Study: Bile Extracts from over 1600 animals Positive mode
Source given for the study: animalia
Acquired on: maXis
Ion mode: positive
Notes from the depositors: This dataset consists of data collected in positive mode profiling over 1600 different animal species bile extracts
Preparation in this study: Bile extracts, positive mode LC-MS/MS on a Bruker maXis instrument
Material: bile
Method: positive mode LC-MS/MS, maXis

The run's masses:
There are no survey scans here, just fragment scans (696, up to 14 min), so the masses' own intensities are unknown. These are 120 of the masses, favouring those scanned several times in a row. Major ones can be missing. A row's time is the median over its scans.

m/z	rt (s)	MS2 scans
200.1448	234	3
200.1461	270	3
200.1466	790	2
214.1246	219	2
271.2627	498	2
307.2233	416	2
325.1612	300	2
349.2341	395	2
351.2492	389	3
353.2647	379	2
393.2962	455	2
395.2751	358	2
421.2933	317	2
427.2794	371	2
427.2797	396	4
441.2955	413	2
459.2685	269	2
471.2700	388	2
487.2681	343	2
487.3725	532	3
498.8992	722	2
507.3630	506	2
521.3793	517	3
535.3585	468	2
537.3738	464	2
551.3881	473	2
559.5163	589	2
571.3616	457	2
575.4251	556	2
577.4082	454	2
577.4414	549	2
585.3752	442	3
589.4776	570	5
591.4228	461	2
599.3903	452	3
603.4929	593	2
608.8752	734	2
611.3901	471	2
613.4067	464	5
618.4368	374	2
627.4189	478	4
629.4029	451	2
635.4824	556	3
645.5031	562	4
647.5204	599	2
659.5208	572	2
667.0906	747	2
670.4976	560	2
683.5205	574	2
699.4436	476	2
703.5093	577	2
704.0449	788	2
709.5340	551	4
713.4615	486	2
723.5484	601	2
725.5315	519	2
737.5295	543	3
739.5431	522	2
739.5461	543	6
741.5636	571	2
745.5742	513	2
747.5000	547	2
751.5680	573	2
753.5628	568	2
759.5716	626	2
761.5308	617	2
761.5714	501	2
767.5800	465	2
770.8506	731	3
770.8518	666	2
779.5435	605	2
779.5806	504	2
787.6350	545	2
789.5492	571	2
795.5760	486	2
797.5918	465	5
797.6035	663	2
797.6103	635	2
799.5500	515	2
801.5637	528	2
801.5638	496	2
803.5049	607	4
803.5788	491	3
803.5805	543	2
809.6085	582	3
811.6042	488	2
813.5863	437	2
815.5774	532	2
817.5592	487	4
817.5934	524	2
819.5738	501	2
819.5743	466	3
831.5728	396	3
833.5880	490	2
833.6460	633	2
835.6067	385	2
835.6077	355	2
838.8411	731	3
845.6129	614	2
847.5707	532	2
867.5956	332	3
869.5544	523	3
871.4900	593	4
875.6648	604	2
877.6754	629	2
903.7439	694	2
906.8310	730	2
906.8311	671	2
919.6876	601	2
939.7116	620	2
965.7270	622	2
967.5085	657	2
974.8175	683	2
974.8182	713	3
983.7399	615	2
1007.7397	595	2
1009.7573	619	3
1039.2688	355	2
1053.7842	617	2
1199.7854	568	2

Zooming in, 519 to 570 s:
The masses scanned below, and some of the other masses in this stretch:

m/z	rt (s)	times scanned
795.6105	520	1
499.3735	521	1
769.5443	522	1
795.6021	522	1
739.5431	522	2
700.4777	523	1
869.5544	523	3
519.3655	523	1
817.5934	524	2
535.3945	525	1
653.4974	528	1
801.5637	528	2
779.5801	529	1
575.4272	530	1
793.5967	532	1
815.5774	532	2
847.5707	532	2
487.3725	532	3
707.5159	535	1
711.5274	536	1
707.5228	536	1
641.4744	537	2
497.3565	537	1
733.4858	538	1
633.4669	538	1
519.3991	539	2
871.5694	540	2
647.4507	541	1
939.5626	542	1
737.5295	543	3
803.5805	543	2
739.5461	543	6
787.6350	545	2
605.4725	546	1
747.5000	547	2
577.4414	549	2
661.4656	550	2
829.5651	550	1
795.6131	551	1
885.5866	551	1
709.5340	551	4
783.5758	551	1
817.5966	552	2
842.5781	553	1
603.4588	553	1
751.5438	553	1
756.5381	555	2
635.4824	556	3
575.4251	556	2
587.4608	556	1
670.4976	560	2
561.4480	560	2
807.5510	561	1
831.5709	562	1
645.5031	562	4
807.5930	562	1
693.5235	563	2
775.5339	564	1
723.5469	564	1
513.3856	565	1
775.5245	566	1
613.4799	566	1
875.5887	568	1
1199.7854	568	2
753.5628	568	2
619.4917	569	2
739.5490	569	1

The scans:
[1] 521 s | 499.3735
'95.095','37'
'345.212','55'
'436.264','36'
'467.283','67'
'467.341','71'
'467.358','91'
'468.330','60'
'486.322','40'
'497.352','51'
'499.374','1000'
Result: Best ion formula, uncertain: C30H52NaO4+. Another ion of the same compound would help confirm this.

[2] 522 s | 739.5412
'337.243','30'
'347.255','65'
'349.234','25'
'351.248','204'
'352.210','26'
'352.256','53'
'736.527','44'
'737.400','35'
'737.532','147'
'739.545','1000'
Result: Best ion formula, uncertain: C42H77NO7P+. What was isolated is the M+1 isotope of that ion.

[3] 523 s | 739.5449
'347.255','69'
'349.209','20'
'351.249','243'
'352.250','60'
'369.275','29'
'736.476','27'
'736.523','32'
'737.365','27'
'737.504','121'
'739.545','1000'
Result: Best ion formula, uncertain: C42H77NO7P+. What was isolated is the M+1 isotope of that ion.

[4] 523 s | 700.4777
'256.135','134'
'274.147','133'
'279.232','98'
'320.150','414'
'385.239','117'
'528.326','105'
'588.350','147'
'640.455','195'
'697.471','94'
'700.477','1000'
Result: Formula candidates: C41H66NO8+, score 0.19. Neutral losses: C2H4O2 to 640.455.

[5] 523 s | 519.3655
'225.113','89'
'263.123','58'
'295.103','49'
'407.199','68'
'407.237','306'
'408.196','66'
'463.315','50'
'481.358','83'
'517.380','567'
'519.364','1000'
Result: Best ion formula, uncertain: C29H52NaO6+. A better scan would help confirm this.

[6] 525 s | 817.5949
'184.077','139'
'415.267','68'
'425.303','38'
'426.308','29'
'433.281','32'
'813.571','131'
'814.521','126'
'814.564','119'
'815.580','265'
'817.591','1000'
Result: Best ion formula, uncertain: C46H84NNaO7P+. What was isolated is the M+1 isotope of that ion.

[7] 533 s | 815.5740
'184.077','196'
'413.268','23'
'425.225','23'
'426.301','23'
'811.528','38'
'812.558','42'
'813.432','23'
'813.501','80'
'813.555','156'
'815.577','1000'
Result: Unknown.

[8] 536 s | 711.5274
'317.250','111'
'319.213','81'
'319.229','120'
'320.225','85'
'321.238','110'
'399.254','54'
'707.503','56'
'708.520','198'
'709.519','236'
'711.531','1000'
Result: Ion C42H73NNaO6+, likely [M+Na]+ of C42H73NO6; structure open. What was isolated is the M+1 isotope of that ion.

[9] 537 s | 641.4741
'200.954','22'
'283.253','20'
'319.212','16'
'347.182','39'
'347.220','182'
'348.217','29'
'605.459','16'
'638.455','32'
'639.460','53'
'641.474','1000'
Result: Best ion formula, uncertain: C40H65O6+. A better scan would help confirm this.

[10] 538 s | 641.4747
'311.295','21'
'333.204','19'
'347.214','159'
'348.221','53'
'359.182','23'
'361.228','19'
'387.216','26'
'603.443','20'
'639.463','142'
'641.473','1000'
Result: Best ion formula, uncertain: C40H65O6+. A better scan would help confirm this.

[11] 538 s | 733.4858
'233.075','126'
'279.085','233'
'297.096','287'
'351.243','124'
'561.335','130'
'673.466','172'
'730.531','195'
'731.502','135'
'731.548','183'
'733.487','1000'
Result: Neutral losses: C2H4O2 to 673.466.

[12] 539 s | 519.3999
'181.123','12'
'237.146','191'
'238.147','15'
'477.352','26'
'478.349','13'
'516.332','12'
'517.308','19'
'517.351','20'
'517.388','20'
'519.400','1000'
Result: Formula candidates: C32H55O5+, score 0.10; C27H55N2O7+, score 0.09. Neutral losses: C3H6 to 477.352.

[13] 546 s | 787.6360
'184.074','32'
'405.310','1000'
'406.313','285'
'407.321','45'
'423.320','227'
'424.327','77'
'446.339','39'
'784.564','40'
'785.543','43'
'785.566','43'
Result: Composition C54H84NaO2+; not identified further. Class: Steroids and steroid derivatives.
Annotated peaks: 405.310: C27H42NaO+ | 423.320: C27H44NaO2+

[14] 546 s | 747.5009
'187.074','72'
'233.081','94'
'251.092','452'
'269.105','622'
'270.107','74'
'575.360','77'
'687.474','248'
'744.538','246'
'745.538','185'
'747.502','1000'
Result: Best ion formula, uncertain: C43H71O10+. A better scan would help confirm this.

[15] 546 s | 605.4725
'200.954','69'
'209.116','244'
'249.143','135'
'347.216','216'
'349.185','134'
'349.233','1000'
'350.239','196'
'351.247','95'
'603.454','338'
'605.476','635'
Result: Best ion formula, uncertain: C37H65O6+. A better scan would help confirm this. Much of the strong signal is not assigned to this ion.

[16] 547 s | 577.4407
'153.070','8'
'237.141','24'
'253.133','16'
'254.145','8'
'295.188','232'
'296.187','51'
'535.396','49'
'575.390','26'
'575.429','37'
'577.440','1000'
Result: Best ion formula, uncertain: C35H61O6+. A better scan would help confirm this.
Annotated peaks: 295.188: C17H27O4+ | 535.396: C32H55O6+ | 577.440: precursor

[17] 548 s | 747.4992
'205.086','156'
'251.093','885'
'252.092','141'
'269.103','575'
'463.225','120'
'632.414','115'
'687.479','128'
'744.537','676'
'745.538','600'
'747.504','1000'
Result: Best ion formula, uncertain: C41H72NaO10+.
Annotated peaks: 205.086: C12H13O3+ | 251.093: C13H15O5+ | 269.103: C13H17O6+ | 463.225: C23H36NaO8+ | 687.479: C39H68NaO8+ | 747.504: precursor

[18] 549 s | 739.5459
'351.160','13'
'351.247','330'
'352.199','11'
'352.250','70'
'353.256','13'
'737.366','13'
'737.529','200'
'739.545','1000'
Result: Formula candidates: C39H80O10P+, score 0.27.

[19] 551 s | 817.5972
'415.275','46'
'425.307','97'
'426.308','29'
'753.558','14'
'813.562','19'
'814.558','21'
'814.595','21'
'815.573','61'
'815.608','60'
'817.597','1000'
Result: Composition C50H82NaO7+; not identified further. Another ion of the same compound would help confirm this.

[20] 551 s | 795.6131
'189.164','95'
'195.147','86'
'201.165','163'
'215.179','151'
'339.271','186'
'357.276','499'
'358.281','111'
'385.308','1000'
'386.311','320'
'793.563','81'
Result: Composition C50H83O7+; not identified further. Class: Steroids and steroid derivatives.
Annotated peaks: 189.164: C14H21+ | 201.165: C15H21+ | 215.179: C16H23+ | 339.271: C24H35O+ | 357.276: C24H37O2+ | 385.308: C26H41O2+
Possible structures for C50H82O7 [M+H]+ (probability): CCC1C(O)C2C3CCC(C(C)CCC(=O)OC4CCC5(C)C(C4)CC(O)C4C5CCC5(C)C(C(C)CCC(=O)O)CCC45)C3(C)CCC2C2(C)CCC(O)CC12 (in silico): 0.07 | CC1CC2CC(O)CCC2(C)C2CC(O)C3(C)C(C(C)CCCC(=O)OC4CCC5(C)C(C4)CC(O)C4C5CCC5(C)C(C(C)CCC(=O)O)CCC45)CCC3C12: 0.04 | COC(OC(=O)CCC(C)C1CCC2C3CCC4CC(O)CCC4(C)C3CCC12C)OC(=O)CCC(C)C1CCC2C3CCC4CC(O)CCC4(C)C3CCC12C: 0.04 | none of these: 0.85

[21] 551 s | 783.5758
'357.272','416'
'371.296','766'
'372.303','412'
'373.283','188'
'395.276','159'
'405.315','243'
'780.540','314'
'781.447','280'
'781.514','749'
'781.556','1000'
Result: Best ion formula, uncertain: C44H81NO8P+. What was isolated is the M+1 isotope of that ion.

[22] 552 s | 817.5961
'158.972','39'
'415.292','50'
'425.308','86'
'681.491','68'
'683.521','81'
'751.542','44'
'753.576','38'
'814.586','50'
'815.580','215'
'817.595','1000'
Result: Neutral losses: CH2O2 + H2O to 753.576.

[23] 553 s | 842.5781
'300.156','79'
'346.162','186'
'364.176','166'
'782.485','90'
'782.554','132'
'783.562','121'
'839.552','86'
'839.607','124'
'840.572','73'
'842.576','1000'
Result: Neutral losses: C2H4O2 to 782.554.

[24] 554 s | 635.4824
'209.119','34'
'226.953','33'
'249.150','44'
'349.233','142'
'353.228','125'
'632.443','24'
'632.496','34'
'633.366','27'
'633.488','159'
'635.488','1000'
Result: Ion C36H68NaO7+, likely [M+Na]+ of C36H68O7; structure open. A better scan would help confirm this.
Annotated peaks: 209.119: C12H17O3+ | 249.150: C15H21O3+ | 349.233: C19H34NaO4+ | 353.228: C18H34NaO5+ | 635.488: precursor

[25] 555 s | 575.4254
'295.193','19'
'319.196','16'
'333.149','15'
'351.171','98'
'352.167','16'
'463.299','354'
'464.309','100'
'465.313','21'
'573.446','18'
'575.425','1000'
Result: Ion C33H60NaO6+, likely [M+Na]+ of C33H60O6; structure open. A better scan would help confirm this.
Annotated peaks: 295.193: C17H27O4+ | 463.299: C25H44NaO6+ | 575.425: precursor
Possible structures for C33H60O6 [M+Na]+ (probability): tris(2-ethylhexyl) cyclohexane-1,2,4-tricarboxylate, CCCCC(CC)COC(=O)C1CCC(C(=O)OCC(CC)CCCC)C(C(=O)OCC(CC)CCCC)C1: 0.22 | tris(2-ethylhexyl) cyclohexane-1,3,5-tricarboxylate, CCCCC(CC)COC(=O)C1CC(C(=O)OCC(CC)CCCC)CC(C(=O)OCC(CC)CCCC)C1: 0.07 | tris(2-ethylhexyl) cyclohexane-1,2,3-tricarboxylate, CCCCC(CC)COC(=O)C1CCCC(C(=O)OCC(CC)CCCC)C1C(=O)OCC(CC)CCCC: 0.03 | none of these: 0.68

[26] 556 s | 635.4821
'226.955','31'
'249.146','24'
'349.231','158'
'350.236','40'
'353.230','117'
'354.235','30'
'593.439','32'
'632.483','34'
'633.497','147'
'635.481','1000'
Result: Best ion formula, uncertain: C36H68NaO7+. A better scan would help confirm this.

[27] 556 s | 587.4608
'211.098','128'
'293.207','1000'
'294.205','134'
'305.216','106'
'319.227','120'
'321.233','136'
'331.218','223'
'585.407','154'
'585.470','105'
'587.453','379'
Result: Ion C35H64NaO5+, likely [M+Na]+ of C35H64O5; structure open. A better scan would help confirm this.
Annotated peaks: 211.098: C11H15O4+ | 293.207: C16H30NaO3+

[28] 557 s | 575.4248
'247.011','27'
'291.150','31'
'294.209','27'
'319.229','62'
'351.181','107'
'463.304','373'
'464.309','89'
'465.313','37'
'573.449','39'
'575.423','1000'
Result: Best ion formula, uncertain: C33H60NaO6+. A better scan would help confirm this.
Annotated peaks: 463.304: C25H44NaO6+ | 575.423: precursor
Possible structures for C33H60O6 [M+Na]+ (probability): tris(2-ethylhexyl) cyclohexane-1,2,4-tricarboxylate, CCCCC(CC)COC(=O)C1CCC(C(=O)OCC(CC)CCCC)C(C(=O)OCC(CC)CCCC)C1: 0.09 | tris(2-ethylhexyl) cyclohexane-1,3,5-tricarboxylate, CCCCC(CC)COC(=O)C1CC(C(=O)OCC(CC)CCCC)CC(C(=O)OCC(CC)CCCC)C1: 0.04 | tris(6-methylheptyl) cyclohexane-1,2,4-tricarboxylate, CC(C)CCCCCOC(=O)C1CCC(C(=O)OCCCCCC(C)C)C(C(=O)OCCCCCC(C)C)C1: 0.04 | tris(6-methylheptyl) cyclohexane-1,3,5-tricarboxylate, CC(C)CCCCCOC(=O)C1CC(C(=O)OCCCCCC(C)C)CC(C(=O)OCCCCCC(C)C)C1: 0.03 | tris(2-ethylhexyl) cyclohexane-1,2,3-tricarboxylate, CCCCC(CC)COC(=O)C1CCCC(C(=O)OCC(CC)CCCC)C1C(=O)OCC(CC)CCCC: 0.03 | none of these: 0.77

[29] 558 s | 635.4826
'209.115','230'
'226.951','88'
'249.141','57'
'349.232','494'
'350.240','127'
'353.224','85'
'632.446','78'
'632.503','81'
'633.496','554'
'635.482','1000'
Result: Best ion formula, uncertain: C36H68NaO7+. A better scan would help confirm this.

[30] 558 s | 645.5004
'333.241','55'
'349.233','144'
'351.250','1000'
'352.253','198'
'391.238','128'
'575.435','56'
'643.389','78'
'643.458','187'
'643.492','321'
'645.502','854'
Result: Best ion formula, uncertain: C38H70NaO6+. A better scan would help confirm this.
Annotated peaks: 349.233: C19H34NaO4+ | 645.502: precursor

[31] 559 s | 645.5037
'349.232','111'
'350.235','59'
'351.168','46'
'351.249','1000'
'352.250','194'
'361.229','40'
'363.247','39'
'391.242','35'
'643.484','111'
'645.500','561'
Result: Best ion formula, uncertain: C38H70NaO6+. A better scan would help confirm this.
Annotated peaks: 349.232: C19H34NaO4+ | 645.500: precursor

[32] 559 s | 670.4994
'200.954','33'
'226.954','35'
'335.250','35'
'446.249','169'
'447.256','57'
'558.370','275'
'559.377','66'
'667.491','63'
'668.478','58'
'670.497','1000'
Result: Best ion formula, uncertain: C39H69NNaO6+. Another ion of the same compound would help confirm this.

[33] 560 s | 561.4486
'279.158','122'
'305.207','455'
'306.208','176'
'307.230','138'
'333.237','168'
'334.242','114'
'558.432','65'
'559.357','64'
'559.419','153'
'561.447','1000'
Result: Best ion formula, uncertain: C33H62NaO5+. A better scan would help confirm this.

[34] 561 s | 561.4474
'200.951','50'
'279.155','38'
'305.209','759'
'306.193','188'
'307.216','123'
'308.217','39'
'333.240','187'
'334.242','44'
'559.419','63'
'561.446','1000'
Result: Best ion formula, uncertain: C33H62NaO5+.
Annotated peaks: 279.155: C14H24NaO4+ | 333.240: C19H34NaO3+ | 561.446: precursor

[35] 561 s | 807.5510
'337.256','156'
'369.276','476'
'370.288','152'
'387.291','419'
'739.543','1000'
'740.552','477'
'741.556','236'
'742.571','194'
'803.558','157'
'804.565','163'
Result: Best ion formula, uncertain: C46H80O9P+.

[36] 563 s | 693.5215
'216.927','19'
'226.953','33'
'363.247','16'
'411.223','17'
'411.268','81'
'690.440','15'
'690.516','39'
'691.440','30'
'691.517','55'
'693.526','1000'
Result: Reads as inorganic or metal-containing ion. A better scan would help confirm this.

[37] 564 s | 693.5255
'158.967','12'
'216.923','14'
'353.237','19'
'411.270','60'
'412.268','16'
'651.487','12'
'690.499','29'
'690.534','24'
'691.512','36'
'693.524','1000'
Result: Reads as inorganic or metal-containing ion. A better scan would help confirm this.

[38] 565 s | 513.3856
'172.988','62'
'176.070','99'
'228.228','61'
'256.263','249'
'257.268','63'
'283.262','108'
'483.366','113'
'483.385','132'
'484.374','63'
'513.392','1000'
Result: Best ion formula, uncertain: C28H53N2O6+. A better scan would help confirm this.

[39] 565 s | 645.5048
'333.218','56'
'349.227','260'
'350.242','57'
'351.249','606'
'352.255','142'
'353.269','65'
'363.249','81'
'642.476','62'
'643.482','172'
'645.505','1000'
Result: Best ion formula, uncertain: C38H70NaO6+. A better scan would help confirm this.
Annotated peaks: 351.249: C19H36NaO4+ | 645.505: precursor

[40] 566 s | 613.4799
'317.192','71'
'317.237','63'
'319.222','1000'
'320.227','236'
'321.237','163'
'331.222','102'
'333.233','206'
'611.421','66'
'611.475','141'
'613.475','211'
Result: Best ion formula, uncertain: C37H66NaO5+. A better scan would help confirm this.
Annotated peaks: 319.222: C18H32NaO3+ | 321.237: C18H34NaO3+ | 331.222: C19H32NaO3+ | 613.475: precursor

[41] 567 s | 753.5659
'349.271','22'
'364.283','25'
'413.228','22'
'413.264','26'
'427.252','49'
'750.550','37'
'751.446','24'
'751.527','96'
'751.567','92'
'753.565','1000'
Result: Best ion formula, uncertain: C43H79NO7P+. What was isolated is the M+1 isotope of that ion.

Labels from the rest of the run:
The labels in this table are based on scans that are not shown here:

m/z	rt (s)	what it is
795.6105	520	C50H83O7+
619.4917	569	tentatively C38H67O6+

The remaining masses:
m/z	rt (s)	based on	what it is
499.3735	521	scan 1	tentatively C30H52NaO4+
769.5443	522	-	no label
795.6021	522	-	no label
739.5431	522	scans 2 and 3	perhaps an isotope peak of C42H77NO7P+
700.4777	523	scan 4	no label
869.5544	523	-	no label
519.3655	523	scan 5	tentatively C29H52NaO6+
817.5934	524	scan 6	perhaps an isotope peak of C46H84NNaO7P+
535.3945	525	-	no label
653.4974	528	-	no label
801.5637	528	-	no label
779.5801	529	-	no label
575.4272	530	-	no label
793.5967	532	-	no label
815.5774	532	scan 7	no label
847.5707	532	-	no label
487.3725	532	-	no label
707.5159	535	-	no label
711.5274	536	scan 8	perhaps an isotope peak of C42H73NNaO6+
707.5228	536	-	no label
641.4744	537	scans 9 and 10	tentatively C40H65O6+
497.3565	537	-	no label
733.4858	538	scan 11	no label
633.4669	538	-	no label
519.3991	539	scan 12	no label
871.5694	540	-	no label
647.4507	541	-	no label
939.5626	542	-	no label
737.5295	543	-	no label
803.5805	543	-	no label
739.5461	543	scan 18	no label
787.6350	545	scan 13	C54H84NaO2+
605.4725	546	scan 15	tentatively C37H65O6+ (the spectrum may be mixed)
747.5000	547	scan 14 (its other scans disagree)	tentatively C43H71O10+
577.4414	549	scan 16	tentatively C35H61O6+
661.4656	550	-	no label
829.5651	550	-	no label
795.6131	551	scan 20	C50H83O7+
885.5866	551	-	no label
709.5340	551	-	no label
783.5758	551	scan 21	perhaps an isotope peak of C44H81NO8P+
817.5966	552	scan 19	probably C50H82NaO7+
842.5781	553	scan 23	no label
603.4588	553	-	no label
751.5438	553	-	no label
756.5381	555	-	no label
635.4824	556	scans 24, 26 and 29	probably C36H68O7 [M+Na]+
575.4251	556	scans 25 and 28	probably C33H60O6 [M+Na]+
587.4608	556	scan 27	probably C35H64O5 [M+Na]+
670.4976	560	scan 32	tentatively C39H69NNaO6+
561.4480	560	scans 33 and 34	tentatively C33H62NaO5+
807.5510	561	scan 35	tentatively C46H80O9P+
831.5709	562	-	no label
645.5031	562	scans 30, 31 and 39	tentatively C38H70NaO6+
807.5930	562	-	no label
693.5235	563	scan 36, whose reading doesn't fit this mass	no label
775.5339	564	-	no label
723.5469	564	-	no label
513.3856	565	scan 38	tentatively C28H53N2O6+
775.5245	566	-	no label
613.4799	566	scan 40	tentatively C37H66NaO5+
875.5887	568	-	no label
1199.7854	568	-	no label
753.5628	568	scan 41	perhaps an isotope peak of C43H79NO7P+
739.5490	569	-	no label